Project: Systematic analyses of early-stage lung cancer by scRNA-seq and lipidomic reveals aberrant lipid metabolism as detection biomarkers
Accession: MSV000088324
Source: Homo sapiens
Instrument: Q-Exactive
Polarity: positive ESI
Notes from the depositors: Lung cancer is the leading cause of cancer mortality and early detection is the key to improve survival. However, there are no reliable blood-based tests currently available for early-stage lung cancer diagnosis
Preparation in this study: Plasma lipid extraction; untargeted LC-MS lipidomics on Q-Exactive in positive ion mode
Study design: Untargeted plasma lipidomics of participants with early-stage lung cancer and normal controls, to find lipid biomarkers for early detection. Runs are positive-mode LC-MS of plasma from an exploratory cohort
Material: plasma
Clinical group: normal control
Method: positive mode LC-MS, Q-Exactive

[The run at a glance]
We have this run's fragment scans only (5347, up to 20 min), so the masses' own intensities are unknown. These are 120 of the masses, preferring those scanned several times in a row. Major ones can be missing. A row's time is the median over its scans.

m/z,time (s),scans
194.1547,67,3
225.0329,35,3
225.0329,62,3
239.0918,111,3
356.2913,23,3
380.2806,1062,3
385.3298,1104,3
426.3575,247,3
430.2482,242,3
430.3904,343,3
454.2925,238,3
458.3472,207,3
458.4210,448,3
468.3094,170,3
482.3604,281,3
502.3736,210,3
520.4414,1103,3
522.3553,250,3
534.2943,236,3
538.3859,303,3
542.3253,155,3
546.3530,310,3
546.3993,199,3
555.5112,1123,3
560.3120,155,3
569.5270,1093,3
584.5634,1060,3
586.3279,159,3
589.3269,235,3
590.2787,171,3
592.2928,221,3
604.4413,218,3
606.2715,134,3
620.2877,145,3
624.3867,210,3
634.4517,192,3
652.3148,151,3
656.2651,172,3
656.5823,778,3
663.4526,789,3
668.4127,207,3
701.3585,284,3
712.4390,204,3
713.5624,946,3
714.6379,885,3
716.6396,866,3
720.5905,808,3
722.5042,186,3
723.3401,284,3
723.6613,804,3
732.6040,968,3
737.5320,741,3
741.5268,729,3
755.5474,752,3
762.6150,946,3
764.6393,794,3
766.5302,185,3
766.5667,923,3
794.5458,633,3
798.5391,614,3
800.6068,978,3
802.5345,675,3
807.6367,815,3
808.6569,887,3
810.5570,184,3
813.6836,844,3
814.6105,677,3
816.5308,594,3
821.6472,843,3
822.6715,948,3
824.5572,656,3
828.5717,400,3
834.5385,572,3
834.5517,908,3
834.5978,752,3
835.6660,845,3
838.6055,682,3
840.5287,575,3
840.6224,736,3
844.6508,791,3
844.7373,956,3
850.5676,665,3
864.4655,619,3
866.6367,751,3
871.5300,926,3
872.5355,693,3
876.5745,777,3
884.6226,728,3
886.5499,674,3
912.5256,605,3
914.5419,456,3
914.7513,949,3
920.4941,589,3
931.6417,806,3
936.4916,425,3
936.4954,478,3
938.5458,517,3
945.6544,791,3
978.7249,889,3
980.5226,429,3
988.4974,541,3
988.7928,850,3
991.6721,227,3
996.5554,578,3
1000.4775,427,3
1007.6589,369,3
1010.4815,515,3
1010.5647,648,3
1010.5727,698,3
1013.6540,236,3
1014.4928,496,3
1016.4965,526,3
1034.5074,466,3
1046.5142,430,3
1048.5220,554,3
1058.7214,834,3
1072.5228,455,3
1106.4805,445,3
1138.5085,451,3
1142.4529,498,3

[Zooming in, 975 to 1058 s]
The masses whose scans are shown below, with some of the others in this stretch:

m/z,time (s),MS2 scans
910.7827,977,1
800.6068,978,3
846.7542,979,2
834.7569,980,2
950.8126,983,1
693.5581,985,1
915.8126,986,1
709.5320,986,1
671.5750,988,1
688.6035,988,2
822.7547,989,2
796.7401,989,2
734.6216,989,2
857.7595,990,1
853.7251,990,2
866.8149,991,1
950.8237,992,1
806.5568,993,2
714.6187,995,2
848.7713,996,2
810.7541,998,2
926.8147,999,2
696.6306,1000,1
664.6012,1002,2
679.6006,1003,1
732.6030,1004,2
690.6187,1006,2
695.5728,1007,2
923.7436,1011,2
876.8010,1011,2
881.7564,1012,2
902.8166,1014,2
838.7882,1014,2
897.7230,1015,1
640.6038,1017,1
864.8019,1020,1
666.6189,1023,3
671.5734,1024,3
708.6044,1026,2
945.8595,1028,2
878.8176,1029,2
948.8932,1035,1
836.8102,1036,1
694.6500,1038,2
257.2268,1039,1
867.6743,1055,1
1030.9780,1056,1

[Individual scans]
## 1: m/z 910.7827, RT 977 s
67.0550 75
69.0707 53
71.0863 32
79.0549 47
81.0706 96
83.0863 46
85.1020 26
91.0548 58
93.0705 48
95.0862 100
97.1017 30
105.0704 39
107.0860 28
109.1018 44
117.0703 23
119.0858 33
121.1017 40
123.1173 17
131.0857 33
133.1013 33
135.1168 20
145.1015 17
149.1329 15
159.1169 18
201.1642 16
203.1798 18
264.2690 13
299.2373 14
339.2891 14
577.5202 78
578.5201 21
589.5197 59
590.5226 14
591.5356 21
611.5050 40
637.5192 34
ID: Ion formula C58H104NO6+; adduct and structure open.
Peak assignments:
637.5192: C42H69O4+
611.5050: C40H67O4+
591.5356: C38H71O4+
589.5197: C38H69O4+
578.5201: C36H68NO4+
577.5202: C37H69O4+
339.2891: C21H39O3+
299.2373: C21H31O+
264.2690: C18H34N+
203.1798: C15H23+
201.1642: C15H21+
159.1169: C12H15+
149.1329: C11H17+
145.1015: C11H13+
135.1168: C10H15+
133.1013: C10H13+
131.0857: C10H11+
123.1173: C9H15+
121.1017: C9H13+
119.0858: C9H11+
117.0703: C9H9+
109.1018: C8H13+
107.0860: C8H11+
105.0704: C8H9+
97.1017: C7H13+
95.0862: C7H11+
93.0705: C7H9+
91.0548: C7H7+
85.1020: C6H13+
83.0863: C6H11+
81.0706: C6H9+
79.0549: C6H7+
71.0863: C5H11+
69.0707: C5H9+
67.0550: C5H7+

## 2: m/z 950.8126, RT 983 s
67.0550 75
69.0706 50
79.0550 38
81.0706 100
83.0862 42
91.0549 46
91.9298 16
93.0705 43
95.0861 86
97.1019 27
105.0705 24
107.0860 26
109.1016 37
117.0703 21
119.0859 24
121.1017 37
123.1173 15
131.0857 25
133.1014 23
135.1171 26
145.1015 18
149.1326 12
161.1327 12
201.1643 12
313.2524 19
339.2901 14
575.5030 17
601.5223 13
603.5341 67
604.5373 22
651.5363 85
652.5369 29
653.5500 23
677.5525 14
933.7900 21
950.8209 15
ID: Ion formula C61H108NO6+; adduct and structure open.
Peak assignments:
950.8209: C61H108NO6+ precursor
933.7900: C61H105O6+ (NH3 lost)
677.5525: C45H73O4+
653.5500: C43H73O4+
651.5363: C43H71O4+
603.5341: C39H71O4+
601.5223: C39H69O4+
575.5030: C37H67O4+
339.2901: C21H39O3+
313.2524: C22H33O+
201.1643: C15H21+
161.1327: C12H17+
149.1326: C11H17+
145.1015: C11H13+
135.1171: C10H15+
133.1014: C10H13+
131.0857: C10H11+
123.1173: C9H15+
121.1017: C9H13+
119.0859: C9H11+
117.0703: C9H9+
109.1016: C8H13+
107.0860: C8H11+
105.0705: C8H9+
97.1019: C7H13+
95.0861: C7H11+
93.0705: C7H9+
91.0549: C7H7+
83.0862: C6H11+
81.0706: C6H9+
79.0550: C6H7+
69.0706: C5H9+
67.0550: C5H7+

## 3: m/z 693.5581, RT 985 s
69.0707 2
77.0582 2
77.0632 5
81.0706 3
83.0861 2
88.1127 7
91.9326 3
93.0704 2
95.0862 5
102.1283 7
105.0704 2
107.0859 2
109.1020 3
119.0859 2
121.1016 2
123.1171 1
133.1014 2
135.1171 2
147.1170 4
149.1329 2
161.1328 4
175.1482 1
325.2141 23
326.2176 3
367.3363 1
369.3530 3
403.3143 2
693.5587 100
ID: Tentatively the lipid CE 20:5 (C47H74O2, [M+Na]+).
Peak assignments:
693.5587: C47H74NaO2+ precursor
325.2141: C20H30NaO2+
175.1482: C13H19+
161.1328: C12H17+
149.1329: C11H17+
147.1170: C11H15+
135.1171: C10H15+
133.1014: C10H13+
123.1171: C9H15+
121.1016: C9H13+
119.0859: C9H11+
109.1020: C8H13+
107.0859: C8H11+
105.0704: C8H9+
95.0862: C7H11+
93.0704: C7H9+
83.0861: C6H11+
81.0706: C6H9+
69.0707: C5H9+

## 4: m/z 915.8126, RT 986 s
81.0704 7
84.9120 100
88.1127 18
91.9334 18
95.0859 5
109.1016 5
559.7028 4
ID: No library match. Formula: undetermined. By mass alone: 88.1127 C5H14N+, 81.0704 C6H9+.

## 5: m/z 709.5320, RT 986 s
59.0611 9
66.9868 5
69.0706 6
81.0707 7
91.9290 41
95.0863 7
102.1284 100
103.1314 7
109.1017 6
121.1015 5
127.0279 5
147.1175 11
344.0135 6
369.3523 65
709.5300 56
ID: Elutes with scan 3, and together they fit one molecule, C47H74O2, as [M+Na]+ there and [M+K]+ here. So this ion is probably C47H74KO2+.

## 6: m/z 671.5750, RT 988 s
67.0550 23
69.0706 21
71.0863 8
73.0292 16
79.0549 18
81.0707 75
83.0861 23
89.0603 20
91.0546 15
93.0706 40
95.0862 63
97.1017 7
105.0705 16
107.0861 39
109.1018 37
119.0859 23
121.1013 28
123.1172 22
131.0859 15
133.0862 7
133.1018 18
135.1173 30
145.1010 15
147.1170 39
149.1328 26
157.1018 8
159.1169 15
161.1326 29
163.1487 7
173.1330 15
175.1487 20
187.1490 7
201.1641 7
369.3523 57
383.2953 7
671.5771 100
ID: Appears at about the same time as scan 3, and together they fit one molecule, C47H74O2, as [M+Na]+ there and [M+H]+ here. The ion is then C47H75O2+.
Peak assignments:
671.5771: C47H75O2+ precursor
383.2953: C26H39O2+
369.3523: C27H45+
201.1641: C15H21+
187.1490: C14H19+
175.1487: C13H19+
173.1330: C13H17+
163.1487: C12H19+
161.1326: C12H17+
159.1169: C12H15+
157.1018: C12H13+
149.1328: C11H17+
147.1170: C11H15+
145.1010: C11H13+
135.1173: C10H15+
133.1018: C10H13+
131.0859: C10H11+
123.1172: C9H15+
121.1013: C9H13+
119.0859: C9H11+
109.1018: C8H13+
107.0861: C8H11+
105.0705: C8H9+
97.1017: C7H13+
95.0862: C7H11+
93.0706: C7H9+
91.0546: C7H7+
83.0861: C6H11+
81.0707: C6H9+
79.0549: C6H7+
73.0292: C3H5O2+
71.0863: C5H11+
69.0706: C5H9+
67.0550: C5H7+

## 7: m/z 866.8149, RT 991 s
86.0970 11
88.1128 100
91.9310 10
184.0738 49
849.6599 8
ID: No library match. Formula: undetermined. By mass alone: 88.1128 C5H14N+, 86.0970 C5H12N+.

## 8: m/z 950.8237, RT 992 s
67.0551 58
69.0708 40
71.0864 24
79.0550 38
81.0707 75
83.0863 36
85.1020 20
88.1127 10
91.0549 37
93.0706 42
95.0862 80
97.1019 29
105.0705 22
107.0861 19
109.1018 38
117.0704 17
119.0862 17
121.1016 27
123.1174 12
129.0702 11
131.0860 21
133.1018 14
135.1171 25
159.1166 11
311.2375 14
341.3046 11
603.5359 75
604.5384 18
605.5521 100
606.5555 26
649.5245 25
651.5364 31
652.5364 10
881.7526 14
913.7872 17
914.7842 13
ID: Ion formula C61H108NO6+; adduct and structure open. A better scan would help confirm this.
Peak assignments:
913.7872: C61H103NO4+•
881.7526: C56H99NO6+•
652.5364: C42H70NO4+
651.5364: C43H71O4+
649.5245: C43H69O4+
605.5521: C39H73O4+
603.5359: C39H71O4+
341.3046: C21H41O3+
311.2375: C22H31O+
159.1166: C12H15+
135.1171: C10H15+
133.1018: C10H13+
131.0860: C10H11+
129.0702: C10H9+
123.1174: C9H15+
121.1016: C9H13+
119.0862: C9H11+
117.0704: C9H9+
109.1018: C8H13+
107.0861: C8H11+
105.0705: C8H9+
97.1019: C7H13+
95.0862: C7H11+
93.0706: C7H9+
91.0549: C7H7+
85.1020: C6H13+
83.0863: C6H11+
81.0707: C6H9+
79.0550: C6H7+
71.0864: C5H11+
69.0708: C5H9+
67.0551: C5H7+

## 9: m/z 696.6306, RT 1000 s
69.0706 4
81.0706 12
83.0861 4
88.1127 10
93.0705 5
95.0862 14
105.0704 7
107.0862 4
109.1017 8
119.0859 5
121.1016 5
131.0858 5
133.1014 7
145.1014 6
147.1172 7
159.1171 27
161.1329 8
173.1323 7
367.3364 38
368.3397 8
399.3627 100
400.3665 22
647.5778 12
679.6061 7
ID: Likely formula C46H78O3 ([M+NH4]+, ion C46H82NO3+).
Peak assignments:
679.6061: C46H79O3+ (NH3 lost)
647.5778: C45H75O2+
399.3627: C28H47O+
367.3364: C27H43+
173.1323: C13H17+
161.1329: C12H17+
159.1171: C12H15+
147.1172: C11H15+
145.1014: C11H13+
133.1014: C10H13+
131.0858: C10H11+
121.1016: C9H13+
119.0859: C9H11+
109.1017: C8H13+
107.0862: C8H11+
105.0704: C8H9+
95.0862: C7H11+
93.0705: C7H9+
83.0861: C6H11+
81.0706: C6H9+
69.0706: C5H9+

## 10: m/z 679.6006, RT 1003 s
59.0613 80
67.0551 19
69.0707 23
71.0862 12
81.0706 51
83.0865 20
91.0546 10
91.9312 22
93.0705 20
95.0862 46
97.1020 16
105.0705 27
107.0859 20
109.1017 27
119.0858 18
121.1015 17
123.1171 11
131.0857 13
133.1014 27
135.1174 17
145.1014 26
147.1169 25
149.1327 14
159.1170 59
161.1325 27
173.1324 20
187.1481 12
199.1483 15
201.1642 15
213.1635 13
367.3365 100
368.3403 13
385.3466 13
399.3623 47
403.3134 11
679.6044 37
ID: Elutes with scan 9, and together they fit one molecule, C46H78O3, as [M+NH4]+ there and [M+H]+ here. That would make the ion C46H79O3+.
Peak assignments:
679.6044: C46H79O3+ precursor
399.3623: C28H47O+
385.3466: C27H45O+
367.3365: C27H43+
213.1635: C16H21+
201.1642: C15H21+
199.1483: C15H19+
187.1481: C14H19+
173.1324: C13H17+
161.1325: C12H17+
159.1170: C12H15+
149.1327: C11H17+
147.1169: C11H15+
145.1014: C11H13+
135.1174: C10H15+
133.1014: C10H13+
131.0857: C10H11+
123.1171: C9H15+
121.1015: C9H13+
119.0858: C9H11+
109.1017: C8H13+
107.0859: C8H11+
105.0705: C8H9+
97.1020: C7H13+
95.0862: C7H11+
93.0705: C7H9+
91.0546: C7H7+
83.0865: C6H11+
81.0706: C6H9+
71.0862: C5H11+
69.0707: C5H9+
67.0551: C5H7+

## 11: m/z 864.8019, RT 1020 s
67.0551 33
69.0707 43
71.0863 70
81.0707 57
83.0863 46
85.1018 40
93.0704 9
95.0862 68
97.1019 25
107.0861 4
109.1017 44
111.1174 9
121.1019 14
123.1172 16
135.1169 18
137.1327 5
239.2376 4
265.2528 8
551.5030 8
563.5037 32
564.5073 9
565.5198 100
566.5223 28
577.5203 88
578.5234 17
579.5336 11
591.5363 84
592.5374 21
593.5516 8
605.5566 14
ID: Ion formula C54H106NO6+; adduct and structure open. Likely class: Glycerolipids.
Peak assignments:
605.5566: C39H73O4+
593.5516: C38H73O4+
591.5363: C38H71O4+
579.5336: C37H71O4+
577.5203: C37H69O4+
565.5198: C36H69O4+
563.5037: C36H67O4+
551.5030: C35H67O4+
265.2528: C18H33O+
239.2376: C16H31O+
137.1327: C10H17+
135.1169: C10H15+
123.1172: C9H15+
121.1019: C9H13+
111.1174: C8H15+
109.1017: C8H13+
107.0861: C8H11+
97.1019: C7H13+
95.0862: C7H11+
93.0704: C7H9+
85.1018: C6H13+
83.0863: C6H11+
81.0707: C6H9+
71.0863: C5H11+
69.0707: C5H9+
67.0551: C5H7+

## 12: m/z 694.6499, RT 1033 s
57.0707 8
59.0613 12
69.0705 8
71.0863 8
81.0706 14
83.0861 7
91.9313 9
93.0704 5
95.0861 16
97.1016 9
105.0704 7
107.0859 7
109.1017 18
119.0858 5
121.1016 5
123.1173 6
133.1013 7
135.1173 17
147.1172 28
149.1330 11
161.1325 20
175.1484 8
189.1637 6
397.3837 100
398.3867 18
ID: Likely formula C47H80O2 ([M+NH4]+, ion C47H84NO2+).
Structure candidates for C47H80O2 [M+NH4]+, most likely first:
CCCCCCCCC=CCC=CCCCCC(=O)OC1CCC2(C)C(=CCC3C2CCC2(C)C(C(C)CCC(CC)C(C)C)CCC32)C1 (in silico): 0.09
CCCCCCCCCC=CC=CCCCCCC(=O)OC1CCC2(C)C(=CCC3C2CCC2(C)C(C(C)CCC(C)C(C)C)CCC32)C1: 0.04
other: 0.87
Peak assignments:
397.3837: C29H49+
189.1637: C14H21+
175.1484: C13H19+
161.1325: C12H17+
149.1330: C11H17+
147.1172: C11H15+
135.1173: C10H15+
133.1013: C10H13+
123.1173: C9H15+
121.1016: C9H13+
119.0858: C9H11+
109.1017: C8H13+
107.0859: C8H11+
105.0704: C8H9+
97.1016: C7H13+
95.0861: C7H11+
93.0704: C7H9+
83.0861: C6H11+
81.0706: C6H9+
71.0863: C5H11+
69.0705: C5H9+
57.0707: C4H9+

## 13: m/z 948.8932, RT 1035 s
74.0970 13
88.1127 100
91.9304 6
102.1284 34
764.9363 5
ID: Ion formula C60H118NO6+; adduct and structure open.

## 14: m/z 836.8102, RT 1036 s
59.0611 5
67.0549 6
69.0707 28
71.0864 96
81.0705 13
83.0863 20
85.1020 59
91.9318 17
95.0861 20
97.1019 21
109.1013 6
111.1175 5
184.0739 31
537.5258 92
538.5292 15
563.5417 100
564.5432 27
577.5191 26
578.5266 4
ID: Level 3: C53H102O5 | [M+NH4]+ | TG O-50:1 or isomer.
Peak assignments:
563.5417: C37H71O3+
537.5258: C35H69O3+
111.1175: C8H15+
109.1013: C8H13+
97.1019: C7H13+
95.0861: C7H11+
85.1020: C6H13+
83.0863: C6H11+
81.0705: C6H9+
71.0864: C5H11+

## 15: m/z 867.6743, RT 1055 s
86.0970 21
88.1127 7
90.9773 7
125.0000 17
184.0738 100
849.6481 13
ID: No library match. Formula: undetermined. By mass alone: 88.1127 C5H14N+, 86.0970 C5H12N+.

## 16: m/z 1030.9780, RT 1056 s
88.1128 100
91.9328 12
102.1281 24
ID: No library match. Formula: undetermined. By mass alone: 102.1281 C6H16N+, 88.1128 C5H14N+.

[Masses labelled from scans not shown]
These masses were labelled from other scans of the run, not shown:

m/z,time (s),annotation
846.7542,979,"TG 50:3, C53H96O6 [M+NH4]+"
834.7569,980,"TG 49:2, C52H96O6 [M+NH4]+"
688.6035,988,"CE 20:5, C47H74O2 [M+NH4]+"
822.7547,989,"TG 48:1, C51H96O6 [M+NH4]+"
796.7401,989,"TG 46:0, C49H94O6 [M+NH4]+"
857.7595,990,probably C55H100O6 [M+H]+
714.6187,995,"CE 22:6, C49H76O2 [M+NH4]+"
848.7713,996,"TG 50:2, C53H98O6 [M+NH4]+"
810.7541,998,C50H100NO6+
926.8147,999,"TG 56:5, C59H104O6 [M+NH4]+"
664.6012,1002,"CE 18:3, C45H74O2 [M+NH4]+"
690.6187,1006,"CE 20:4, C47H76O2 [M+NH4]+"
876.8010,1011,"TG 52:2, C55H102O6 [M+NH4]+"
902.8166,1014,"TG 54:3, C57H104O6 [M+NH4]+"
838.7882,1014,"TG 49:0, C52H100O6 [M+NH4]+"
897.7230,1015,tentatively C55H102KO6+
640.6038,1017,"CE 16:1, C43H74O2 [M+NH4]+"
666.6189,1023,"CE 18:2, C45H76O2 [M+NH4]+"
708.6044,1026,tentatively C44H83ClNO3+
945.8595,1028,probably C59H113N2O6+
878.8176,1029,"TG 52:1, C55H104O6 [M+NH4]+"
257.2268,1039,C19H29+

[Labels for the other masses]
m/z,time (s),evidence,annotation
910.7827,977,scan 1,C58H104NO6+
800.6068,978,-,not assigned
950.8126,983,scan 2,C61H108NO6+
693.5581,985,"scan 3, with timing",probably [M+Na]+ of the molecule that gives 688.6035 (CE 20:5)
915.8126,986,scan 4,not assigned
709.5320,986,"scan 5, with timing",probably [M+K]+ of the molecule that gives 688.6035 (CE 20:5)
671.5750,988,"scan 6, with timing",probably [M+H]+ of the molecule that gives 688.6035 (CE 20:5)
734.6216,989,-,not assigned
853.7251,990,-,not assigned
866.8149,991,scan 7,not assigned
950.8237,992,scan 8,probably C61H108NO6+
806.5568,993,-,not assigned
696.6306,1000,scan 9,probably C46H78O3 [M+NH4]+
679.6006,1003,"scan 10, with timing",probably [M+H]+ of the molecule that gives 696.6306 (C46H78O3)
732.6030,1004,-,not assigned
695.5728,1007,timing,probably [M+Na]+ of the molecule that gives 690.6187 (CE 20:4)
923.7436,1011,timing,probably [M+K]+ of the molecule that gives 902.8166 (TG 54:3)
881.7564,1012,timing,probably [M+Na]+ of the molecule that gives 876.8010 (TG 52:2)
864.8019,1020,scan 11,C54H106NO6+
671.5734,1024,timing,probably [M+Na]+ of the molecule that gives 666.6189 (CE 18:2)
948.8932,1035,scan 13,C60H118NO6+
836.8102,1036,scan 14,"tentatively TG O-50:1 or an isomer, C53H102O5 [M+NH4]+"
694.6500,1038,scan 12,probably C47H80O2 [M+NH4]+
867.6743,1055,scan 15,not assigned
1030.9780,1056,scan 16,not assigned

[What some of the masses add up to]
- At 988 s, 4 masses probably come from one molecule, CE 20:5 (C47H74O2): 688.6035 [M+NH4]+, 671.5750 [M+H]+, 693.5581 [M+Na]+ and 709.5320 [M+K]+.
- At 1000 s, 2 masses probably come from one molecule, C46H78O3: 696.6306 [M+NH4]+ and 679.6006 [M+H]+.
- At 1006 s, 2 masses probably come from one molecule, CE 20:4 (C47H76O2): 690.6187 [M+NH4]+ and 695.5728 [M+Na]+.
- At 1011 s, 2 masses probably come from one molecule, TG 52:2 (C55H102O6): 876.8010 [M+NH4]+ and 881.7564 [M+Na]+.
- At 1014 s, 2 masses probably come from one molecule, TG 54:3 (C57H104O6): 902.8166 [M+NH4]+ and 923.7436 [M+K]+.
- At 1023 s, 2 masses probably come from one molecule, CE 18:2 (C45H76O2): 666.6189 [M+NH4]+ and 671.5734 [M+Na]+.